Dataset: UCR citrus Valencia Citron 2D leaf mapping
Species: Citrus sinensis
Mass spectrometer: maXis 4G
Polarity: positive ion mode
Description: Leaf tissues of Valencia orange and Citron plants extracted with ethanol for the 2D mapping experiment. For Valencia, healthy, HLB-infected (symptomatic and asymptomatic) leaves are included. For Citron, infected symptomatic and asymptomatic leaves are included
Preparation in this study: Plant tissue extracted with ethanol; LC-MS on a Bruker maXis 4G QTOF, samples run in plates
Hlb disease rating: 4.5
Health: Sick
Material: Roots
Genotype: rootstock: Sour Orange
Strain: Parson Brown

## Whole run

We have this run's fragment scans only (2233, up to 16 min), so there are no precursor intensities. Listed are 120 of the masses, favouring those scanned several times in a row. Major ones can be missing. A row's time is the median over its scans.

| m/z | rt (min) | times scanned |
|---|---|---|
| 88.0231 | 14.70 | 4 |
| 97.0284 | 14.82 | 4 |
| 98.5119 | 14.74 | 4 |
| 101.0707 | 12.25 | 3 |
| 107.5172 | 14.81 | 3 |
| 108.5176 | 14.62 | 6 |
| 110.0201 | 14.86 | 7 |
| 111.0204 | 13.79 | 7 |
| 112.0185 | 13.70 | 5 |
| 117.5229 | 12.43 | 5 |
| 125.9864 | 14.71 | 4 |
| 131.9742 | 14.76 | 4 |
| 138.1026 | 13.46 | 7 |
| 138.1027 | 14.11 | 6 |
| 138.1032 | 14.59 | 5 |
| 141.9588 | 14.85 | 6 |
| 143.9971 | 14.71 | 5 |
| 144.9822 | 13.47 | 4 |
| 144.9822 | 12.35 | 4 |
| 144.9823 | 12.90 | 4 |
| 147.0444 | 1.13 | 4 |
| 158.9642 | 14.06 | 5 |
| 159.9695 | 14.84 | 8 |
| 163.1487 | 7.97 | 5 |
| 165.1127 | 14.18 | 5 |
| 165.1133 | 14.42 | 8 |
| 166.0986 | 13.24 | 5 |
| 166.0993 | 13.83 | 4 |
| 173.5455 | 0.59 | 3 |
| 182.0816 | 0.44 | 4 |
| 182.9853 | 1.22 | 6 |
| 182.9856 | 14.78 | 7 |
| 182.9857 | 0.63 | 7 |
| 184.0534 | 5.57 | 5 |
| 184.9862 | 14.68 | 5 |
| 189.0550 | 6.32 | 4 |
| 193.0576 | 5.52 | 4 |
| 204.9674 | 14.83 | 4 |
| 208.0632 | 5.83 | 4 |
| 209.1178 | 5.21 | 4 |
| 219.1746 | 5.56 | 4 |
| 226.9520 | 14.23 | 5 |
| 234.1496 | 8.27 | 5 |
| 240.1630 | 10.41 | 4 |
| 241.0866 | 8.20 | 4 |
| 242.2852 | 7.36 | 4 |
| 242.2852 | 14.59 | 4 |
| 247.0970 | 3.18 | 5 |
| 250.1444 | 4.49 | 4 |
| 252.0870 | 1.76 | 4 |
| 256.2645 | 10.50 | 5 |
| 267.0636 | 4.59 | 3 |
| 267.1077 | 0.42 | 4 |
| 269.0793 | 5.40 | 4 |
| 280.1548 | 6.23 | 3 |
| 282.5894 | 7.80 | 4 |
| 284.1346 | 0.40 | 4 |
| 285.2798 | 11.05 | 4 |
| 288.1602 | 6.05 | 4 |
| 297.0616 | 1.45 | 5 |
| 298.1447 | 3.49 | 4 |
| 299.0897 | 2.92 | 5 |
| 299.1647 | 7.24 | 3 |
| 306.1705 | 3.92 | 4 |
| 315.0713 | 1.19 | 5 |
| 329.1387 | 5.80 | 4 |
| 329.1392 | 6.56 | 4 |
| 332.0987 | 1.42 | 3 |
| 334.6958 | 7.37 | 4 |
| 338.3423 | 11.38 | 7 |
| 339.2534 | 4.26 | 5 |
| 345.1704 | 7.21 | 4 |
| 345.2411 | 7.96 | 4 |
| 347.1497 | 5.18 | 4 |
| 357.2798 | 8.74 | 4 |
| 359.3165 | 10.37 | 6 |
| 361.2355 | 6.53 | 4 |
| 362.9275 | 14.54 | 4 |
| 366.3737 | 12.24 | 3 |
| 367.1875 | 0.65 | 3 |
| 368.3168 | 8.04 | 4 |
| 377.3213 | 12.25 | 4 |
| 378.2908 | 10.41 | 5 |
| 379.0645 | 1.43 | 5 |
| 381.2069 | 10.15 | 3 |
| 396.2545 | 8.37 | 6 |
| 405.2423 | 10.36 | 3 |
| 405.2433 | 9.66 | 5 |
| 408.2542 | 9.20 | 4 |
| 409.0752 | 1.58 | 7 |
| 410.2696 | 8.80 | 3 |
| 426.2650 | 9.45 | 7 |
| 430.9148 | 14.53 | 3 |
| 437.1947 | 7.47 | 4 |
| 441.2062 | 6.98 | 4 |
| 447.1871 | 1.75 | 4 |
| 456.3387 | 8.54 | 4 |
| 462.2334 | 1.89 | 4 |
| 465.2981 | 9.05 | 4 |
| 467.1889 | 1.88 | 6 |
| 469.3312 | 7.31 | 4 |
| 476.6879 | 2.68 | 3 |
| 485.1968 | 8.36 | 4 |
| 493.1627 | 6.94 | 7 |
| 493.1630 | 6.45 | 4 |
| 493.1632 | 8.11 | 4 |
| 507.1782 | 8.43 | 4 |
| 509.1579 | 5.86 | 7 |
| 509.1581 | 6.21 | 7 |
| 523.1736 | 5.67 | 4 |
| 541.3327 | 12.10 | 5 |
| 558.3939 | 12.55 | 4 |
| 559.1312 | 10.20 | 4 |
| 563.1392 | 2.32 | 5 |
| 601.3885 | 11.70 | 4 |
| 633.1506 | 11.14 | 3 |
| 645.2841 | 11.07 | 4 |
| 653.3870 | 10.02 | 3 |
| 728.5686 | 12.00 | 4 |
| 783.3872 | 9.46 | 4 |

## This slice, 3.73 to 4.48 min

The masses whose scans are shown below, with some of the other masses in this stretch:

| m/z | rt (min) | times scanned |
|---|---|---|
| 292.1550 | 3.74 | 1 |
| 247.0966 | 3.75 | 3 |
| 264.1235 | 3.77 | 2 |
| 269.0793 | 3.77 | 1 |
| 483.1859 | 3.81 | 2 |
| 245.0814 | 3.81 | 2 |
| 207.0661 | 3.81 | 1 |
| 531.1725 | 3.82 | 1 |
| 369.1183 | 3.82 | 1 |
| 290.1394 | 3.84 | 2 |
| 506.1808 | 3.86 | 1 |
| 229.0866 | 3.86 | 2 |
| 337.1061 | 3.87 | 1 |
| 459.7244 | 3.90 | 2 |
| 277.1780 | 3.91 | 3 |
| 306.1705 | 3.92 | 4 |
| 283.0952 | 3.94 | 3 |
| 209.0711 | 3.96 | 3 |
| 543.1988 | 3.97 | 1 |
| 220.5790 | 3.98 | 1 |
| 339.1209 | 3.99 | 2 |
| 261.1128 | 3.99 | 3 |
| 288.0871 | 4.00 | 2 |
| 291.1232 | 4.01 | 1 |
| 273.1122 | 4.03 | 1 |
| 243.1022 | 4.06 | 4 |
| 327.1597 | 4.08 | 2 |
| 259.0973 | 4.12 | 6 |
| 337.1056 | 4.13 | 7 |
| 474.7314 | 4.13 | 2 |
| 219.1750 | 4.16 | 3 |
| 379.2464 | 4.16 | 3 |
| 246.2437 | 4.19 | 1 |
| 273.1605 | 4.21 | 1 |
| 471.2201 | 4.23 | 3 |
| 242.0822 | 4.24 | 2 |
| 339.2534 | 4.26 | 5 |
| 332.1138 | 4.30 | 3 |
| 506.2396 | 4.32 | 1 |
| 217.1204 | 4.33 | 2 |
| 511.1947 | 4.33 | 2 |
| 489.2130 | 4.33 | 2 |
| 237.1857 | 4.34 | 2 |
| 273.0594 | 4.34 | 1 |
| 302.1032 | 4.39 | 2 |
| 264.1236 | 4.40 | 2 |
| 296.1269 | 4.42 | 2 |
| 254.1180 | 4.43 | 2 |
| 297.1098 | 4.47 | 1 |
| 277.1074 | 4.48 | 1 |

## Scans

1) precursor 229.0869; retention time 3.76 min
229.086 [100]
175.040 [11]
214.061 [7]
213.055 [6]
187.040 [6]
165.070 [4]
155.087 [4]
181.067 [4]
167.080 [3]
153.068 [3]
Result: Ion formula probably C14H13O3+.

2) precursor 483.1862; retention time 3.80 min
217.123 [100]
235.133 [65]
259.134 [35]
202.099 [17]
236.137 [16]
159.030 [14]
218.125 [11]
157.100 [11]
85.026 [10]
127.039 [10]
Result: Likely formula C23H30O11 ([M+H]+, ion C23H31O11+).
Peak assignments: 127.039 = C6H7O3+ | 159.030 = C6H7O5+ | 217.123 = C14H17O2+ | 235.133 = C14H19O3+ | 259.134 = C16H19O3+

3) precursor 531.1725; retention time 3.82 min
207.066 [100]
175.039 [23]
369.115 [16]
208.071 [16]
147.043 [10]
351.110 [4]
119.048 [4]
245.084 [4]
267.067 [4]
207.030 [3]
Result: Ion formula C23H31O14+; adduct and structure open.
Peak assignments: 147.043 = C9H7O2+ | 175.039 = C10H7O3+ | 207.066 = C11H11O4+ | 351.110 = C17H19O8+

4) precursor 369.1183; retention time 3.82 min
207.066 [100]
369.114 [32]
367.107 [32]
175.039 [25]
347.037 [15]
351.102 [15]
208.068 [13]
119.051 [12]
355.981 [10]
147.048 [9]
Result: Likely formula C17H20O9 ([M+H]+, ion C17H21O9+).
Peak assignments: 119.051 = C8H7O+ | 175.039 = C10H7O3+ | 207.066 = C11H11O4+

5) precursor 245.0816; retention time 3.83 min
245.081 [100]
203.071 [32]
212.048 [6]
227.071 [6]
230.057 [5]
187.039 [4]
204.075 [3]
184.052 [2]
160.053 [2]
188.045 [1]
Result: Ion formula C14H13O4+; adduct and structure open.
Peak assignments: 187.039 = C11H7O3+ | 203.071 = C12H11O3+ | 227.071 = C14H11O3+ | 245.081 = precursor

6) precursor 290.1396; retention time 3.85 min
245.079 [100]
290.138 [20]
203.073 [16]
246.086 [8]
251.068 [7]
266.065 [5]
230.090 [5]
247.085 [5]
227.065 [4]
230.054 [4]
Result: Likely formula C16H19NO4 ([M+H]+, ion C16H20NO4+).
Peak assignments: 245.079 = C14H13O4+ | 290.138 = precursor

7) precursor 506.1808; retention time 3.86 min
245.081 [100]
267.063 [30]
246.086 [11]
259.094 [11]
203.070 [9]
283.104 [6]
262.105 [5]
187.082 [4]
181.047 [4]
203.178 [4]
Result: Ion formula probably C28H28NO8+. Another ion of the same compound would help confirm this.
Peak assignments: 203.070 = C12H11O3+ | 245.081 = C14H13O4+

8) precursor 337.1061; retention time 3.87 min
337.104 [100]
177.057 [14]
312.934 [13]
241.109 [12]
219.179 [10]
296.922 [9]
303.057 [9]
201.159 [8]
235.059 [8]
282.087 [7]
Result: Ion formula probably C18H18NaO5+. This scan alone may not settle the call.

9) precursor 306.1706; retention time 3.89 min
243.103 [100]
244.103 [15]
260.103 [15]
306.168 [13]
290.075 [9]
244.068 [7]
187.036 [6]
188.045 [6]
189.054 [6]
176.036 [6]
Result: Ion formula probably C17H24NO4+.
Peak assignments: 176.036 = C9H6NO3+ | 189.054 = C11H9O3+ | 243.103 = C15H15O3+ | 306.168 = precursor

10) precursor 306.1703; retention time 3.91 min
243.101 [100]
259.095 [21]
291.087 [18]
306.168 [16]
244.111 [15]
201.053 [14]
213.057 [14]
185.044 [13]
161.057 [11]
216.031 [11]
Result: Ion formula probably C17H24NO4+.
Peak assignments: 243.101 = C15H15O3+ | 306.168 = precursor

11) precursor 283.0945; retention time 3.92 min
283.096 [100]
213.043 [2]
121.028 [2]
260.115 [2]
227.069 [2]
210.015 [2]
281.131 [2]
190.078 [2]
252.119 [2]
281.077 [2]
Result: Ion formula probably C15H16NaO4+. Another ion of the same compound would help confirm this.

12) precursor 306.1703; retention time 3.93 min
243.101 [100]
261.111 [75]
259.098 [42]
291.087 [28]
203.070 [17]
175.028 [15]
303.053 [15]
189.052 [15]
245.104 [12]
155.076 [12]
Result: Ion formula C17H24NO4+; adduct and structure open.
Peak assignments: 203.070 = C12H11O3+ | 243.101 = C15H15O3+ | 261.111 = C15H17O4+

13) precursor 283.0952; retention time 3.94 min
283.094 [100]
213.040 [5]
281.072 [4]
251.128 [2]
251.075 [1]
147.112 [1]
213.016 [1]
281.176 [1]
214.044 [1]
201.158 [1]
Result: Ion formula C15H16NaO4+; adduct and structure open. Another ion of the same compound would help confirm this.

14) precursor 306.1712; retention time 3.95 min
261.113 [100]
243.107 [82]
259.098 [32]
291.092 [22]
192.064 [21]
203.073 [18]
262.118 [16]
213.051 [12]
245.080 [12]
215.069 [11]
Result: Ion formula probably C17H24NO4+. This scan alone may not settle the call. Much of the strong signal is not assigned to this ion.

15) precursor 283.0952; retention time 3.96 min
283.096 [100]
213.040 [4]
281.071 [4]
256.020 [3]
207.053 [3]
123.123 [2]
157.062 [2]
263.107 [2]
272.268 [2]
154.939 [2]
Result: Ion formula C15H16NaO4+; adduct and structure open. Another ion of the same compound would help confirm this.

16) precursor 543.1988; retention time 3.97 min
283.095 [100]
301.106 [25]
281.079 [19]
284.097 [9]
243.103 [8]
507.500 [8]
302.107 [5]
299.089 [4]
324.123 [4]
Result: Ion formula C30H32NaO8+; adduct and structure open.
Peak assignments: 243.103 = C15H15O3+ | 281.079 = C15H14NaO4+ | 283.095 = C15H16NaO4+ | 299.089 = C15H16NaO5+

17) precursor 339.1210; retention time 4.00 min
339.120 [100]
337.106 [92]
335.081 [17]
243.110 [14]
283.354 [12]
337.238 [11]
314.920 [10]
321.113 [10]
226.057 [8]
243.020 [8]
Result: Losses from the precursor: H2O to 321.113. Ranked ion formulas (unconfirmed): C12H23N2O7S+, score 0.11. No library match.

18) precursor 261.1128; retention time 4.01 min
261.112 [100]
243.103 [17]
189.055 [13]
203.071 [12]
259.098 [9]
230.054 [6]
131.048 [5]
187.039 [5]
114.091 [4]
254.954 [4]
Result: Likely formula C15H16O4 ([M+H]+, ion C15H17O4+).
Peak assignments: 131.048 = C9H7O+ | 187.039 = C11H7O3+ | 189.055 = C11H9O3+ | 203.071 = C12H11O3+ | 243.103 = C15H15O3+ | 261.112 = precursor
Chance of each structure for C15H16O4 [M+H]+: Auraptenol, C=C(C)C(O)Cc1c(OC)ccc2ccc(=O)oc12 (6%) | Isomeranzin, COc1ccc2ccc(=O)oc2c1CC(=O)C(C)C (4%) | something else (90%)

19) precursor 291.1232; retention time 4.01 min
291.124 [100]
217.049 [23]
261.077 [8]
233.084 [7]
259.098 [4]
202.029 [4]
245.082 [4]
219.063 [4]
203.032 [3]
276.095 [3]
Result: Likely formula C16H18O5 ([M+H]+, ion C16H19O5+).
Peak assignments: 217.049 = C12H9O4+ | 245.082 = C14H13O4+ | 259.098 = C15H15O4+ | 261.077 = C14H13O5+ | 291.124 = precursor
Chance of each structure for C16H18O5 [M+H]+: COc1cc(O)c2c(=O)cc(C)oc2c1CC1OC1(C)C (19%) | COc1cc(O)c2c(=O)cc(C)oc2c1CC=C(C)CO (in silico) (5%) | 5-O-Methylvisamminol, COc1c2c(cc3oc(C)cc(=O)c13)OC(C(C)(C)O)C2 (4%) | something else (72%)

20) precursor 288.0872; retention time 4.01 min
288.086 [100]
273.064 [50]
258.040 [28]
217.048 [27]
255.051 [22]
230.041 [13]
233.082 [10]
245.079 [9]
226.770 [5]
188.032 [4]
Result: Likely formula C15H13NO5 ([M+H]+, ion C15H14NO5+).
Peak assignments: 233.082 = C13H13O4+ | 258.040 = C13H8NO5+ | 288.086 = precursor
Chance of each structure for C15H13NO5 [M+H]+: Citrusinine II, COc1c(O)cc(O)c2c(=O)c3cccc(O)c3n(C)c12 (20%) | Grandisine III, COc1c(O)ccc2c(=O)c3c(O)cc(O)cc3n(C)c12 (8%) | 1,6-dihydroxy-3,5-dimethoxy-10H-acridin-9-one, COc1cc(O)c2c(=O)c3ccc(O)c(OC)c3[nH]c2c1 (4%) | 1,3,5-trihydroxy-2-methoxy-10-methylacridin-9-one, COc1c(O)cc2c(c1O)c(=O)c1cccc(O)c1n2C (4%) | something else (64%)

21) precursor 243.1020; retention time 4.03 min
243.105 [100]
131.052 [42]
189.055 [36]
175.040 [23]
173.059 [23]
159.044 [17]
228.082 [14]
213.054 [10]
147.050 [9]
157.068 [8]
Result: Losses from the precursor: C5H8 to 175.040. No formula scored well. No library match.

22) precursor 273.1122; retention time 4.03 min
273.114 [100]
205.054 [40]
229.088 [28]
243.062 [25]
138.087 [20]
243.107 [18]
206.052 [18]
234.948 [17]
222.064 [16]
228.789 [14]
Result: Ion formula probably C16H17O4+. Much of the strong signal is not assigned to this ion.

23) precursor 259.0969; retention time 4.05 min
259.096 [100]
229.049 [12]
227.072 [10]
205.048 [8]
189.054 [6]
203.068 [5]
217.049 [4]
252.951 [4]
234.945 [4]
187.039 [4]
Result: Likely formula C15H14O4 ([M+H]+, ion C15H15O4+).
Peak assignments: 187.039 = C11H7O3+ | 189.054 = C11H9O3+ | 205.048 = C11H9O4+ | 217.049 = C12H9O4+ | 227.072 = C14H11O3+ | 229.049 = C13H9O4+ | 259.096 = precursor
Chance of each structure for C15H14O4 [M+H]+: Xanthoxyletin, COc1c2c(cc3oc(=O)ccc13)OC(C)(C)C=C2 (24%) | 5-Methoxyseselin, COc1cc2c(c3oc(=O)ccc13)C=CC(C)(C)O2 (7%) | something else (69%)

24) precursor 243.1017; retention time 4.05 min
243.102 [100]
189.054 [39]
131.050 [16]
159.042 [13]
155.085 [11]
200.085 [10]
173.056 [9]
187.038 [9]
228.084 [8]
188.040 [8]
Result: Ion formula C15H15O3+; adduct and structure open.

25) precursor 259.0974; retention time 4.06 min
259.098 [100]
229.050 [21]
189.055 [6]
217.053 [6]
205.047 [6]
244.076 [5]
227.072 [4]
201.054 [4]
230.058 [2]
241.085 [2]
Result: Ion formula C15H15O4+; adduct and structure open.
Peak assignments: 189.055 = C11H9O3+ | 201.054 = C12H9O3+ | 227.072 = C14H11O3+ | 229.050 = C13H9O4+ | 241.085 = C15H13O3+ | 259.098 = precursor

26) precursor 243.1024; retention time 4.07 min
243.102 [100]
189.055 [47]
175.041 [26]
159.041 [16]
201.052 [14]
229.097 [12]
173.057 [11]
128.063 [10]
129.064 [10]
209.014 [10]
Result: Ion formula C15H15O3+; adduct and structure open.

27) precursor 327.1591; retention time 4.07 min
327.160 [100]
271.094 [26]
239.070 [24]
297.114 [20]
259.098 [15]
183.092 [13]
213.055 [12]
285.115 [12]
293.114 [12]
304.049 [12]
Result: Ion formula probably C20H23O4+.

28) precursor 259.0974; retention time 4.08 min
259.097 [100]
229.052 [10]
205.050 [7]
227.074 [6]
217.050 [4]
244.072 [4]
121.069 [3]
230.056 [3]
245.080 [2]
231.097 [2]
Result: Ion formula C15H15O4+; adduct and structure open.
Peak assignments: 205.050 = C11H9O4+ | 217.050 = C12H9O4+ | 229.052 = C13H9O4+ | 245.080 = C14H13O4+ | 259.097 = precursor

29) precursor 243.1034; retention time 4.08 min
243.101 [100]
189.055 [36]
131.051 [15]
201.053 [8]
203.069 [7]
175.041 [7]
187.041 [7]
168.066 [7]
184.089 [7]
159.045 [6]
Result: Ion formula probably C15H15O3+.
Peak assignments: 131.051 = C9H7O+ | 159.045 = C10H7O2+ | 175.041 = C10H7O3+ | 187.041 = C11H7O3+ | 189.055 = C11H9O3+ | 201.053 = C12H9O3+ | 203.069 = C12H11O3+ | 243.101 = precursor

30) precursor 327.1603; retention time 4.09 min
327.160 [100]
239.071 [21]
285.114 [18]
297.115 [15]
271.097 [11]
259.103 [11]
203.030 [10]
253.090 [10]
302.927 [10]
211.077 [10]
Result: Likely formula C20H22O4 ([M+H]+, ion C20H23O4+).

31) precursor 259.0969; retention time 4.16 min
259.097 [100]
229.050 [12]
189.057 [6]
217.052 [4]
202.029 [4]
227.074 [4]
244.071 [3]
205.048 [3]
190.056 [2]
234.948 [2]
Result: Ion formula C15H15O4+; adduct and structure open.

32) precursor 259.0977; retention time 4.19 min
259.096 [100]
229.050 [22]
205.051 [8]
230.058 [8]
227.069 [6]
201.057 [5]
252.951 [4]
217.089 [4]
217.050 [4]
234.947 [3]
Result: Likely formula C15H14O4 ([M+H]+, ion C15H15O4+).
Peak assignments: 205.051 = C11H9O4+ | 217.050 = C12H9O4+ | 227.069 = C14H11O3+ | 229.050 = C13H9O4+ | 259.096 = precursor

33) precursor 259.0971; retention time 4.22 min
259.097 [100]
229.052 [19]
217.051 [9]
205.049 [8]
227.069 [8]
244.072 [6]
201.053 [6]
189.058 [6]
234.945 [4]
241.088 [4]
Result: Likely formula C15H14O4 ([M+H]+, ion C15H15O4+).
Peak assignments: 205.049 = C11H9O4+ | 217.051 = C12H9O4+ | 227.069 = C14H11O3+ | 229.052 = C13H9O4+ | 241.088 = C15H13O3+ | 259.097 = precursor
Chance of each structure for C15H14O4 [M+H]+: Xanthoxyletin, COc1c2c(cc3oc(=O)ccc13)OC(C)(C)C=C2 (24%) | 5-Methoxyseselin, COc1cc2c(c3oc(=O)ccc13)C=CC(C)(C)O2 (7%) | something else (69%)

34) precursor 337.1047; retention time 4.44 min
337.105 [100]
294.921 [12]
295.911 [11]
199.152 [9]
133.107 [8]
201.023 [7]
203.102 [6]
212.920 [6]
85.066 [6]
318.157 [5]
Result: Ion formula C18H18NaO5+; adduct and structure open. Another ion of the same compound would help confirm this.

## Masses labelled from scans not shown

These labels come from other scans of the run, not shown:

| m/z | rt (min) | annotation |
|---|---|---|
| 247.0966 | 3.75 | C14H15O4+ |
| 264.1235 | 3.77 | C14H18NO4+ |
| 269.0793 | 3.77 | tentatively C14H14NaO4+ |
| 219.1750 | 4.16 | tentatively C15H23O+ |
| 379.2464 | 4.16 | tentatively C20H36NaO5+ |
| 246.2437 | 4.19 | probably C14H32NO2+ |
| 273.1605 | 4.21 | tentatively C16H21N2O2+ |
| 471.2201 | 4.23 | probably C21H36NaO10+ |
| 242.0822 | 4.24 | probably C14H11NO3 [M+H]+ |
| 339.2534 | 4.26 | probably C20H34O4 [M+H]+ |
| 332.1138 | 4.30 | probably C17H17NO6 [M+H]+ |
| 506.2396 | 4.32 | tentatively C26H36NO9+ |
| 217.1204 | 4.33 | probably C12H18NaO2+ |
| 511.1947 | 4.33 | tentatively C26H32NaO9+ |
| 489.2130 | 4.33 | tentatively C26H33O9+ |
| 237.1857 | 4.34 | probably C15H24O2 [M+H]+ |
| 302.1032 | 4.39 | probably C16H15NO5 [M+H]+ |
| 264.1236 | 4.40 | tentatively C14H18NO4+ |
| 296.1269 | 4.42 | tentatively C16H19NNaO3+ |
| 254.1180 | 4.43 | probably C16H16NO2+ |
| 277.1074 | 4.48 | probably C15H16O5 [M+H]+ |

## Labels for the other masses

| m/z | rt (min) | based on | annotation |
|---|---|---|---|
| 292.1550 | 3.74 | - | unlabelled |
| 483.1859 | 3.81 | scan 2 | probably C23H30O11 [M+H]+ |
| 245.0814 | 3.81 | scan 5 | C14H13O4+ |
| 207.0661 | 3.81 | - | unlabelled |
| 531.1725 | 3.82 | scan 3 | C23H31O14+ |
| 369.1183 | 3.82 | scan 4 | probably C17H20O9 [M+H]+ |
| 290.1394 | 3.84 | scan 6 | probably C16H19NO4 [M+H]+ |
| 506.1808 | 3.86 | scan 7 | tentatively C28H28NO8+ |
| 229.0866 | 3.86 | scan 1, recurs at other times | tentatively C14H13O3+ (perhaps background, or a peak's tail) |
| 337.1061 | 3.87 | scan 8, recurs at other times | tentatively C18H18NaO5+ (perhaps background, or a peak's tail) |
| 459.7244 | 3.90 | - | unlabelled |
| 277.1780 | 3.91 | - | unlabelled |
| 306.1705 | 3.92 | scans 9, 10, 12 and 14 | tentatively C17H24NO4+ |
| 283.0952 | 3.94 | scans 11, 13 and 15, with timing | probably [M+Na]+ of the molecule that gives 261.1128 (C15H16O4) |
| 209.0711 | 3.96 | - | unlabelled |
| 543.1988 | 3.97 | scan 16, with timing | probably [2M+Na]+ of the molecule that gives 261.1128 (C15H16O4) |
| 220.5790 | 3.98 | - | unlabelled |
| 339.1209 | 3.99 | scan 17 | unlabelled |
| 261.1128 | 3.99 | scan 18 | probably C15H16O4 [M+H]+ |
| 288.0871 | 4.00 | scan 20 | probably C15H13NO5 [M+H]+ |
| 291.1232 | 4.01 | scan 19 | probably C16H18O5 [M+H]+ |
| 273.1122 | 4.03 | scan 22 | tentatively C16H17O4+ (the spectrum may be mixed) |
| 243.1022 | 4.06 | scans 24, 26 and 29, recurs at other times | probably C15H15O3+ (perhaps background, or a peak's tail) |
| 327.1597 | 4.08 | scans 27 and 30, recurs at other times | probably C20H22O4 [M+H]+ (perhaps background, or a peak's tail) |
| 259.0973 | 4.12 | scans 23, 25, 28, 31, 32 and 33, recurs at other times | probably C15H14O4 [M+H]+ (perhaps background, or a peak's tail) |
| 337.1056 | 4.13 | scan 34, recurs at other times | probably C18H18NaO5+ (perhaps background, or a peak's tail) |
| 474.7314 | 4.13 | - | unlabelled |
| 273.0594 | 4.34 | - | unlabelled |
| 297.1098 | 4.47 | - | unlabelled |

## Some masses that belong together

- At 3.99 min, 3 masses probably come from one molecule, C15H16O4: 261.1128 [M+H]+, 283.0952 [M+Na]+ and 543.1988 [2M+Na]+.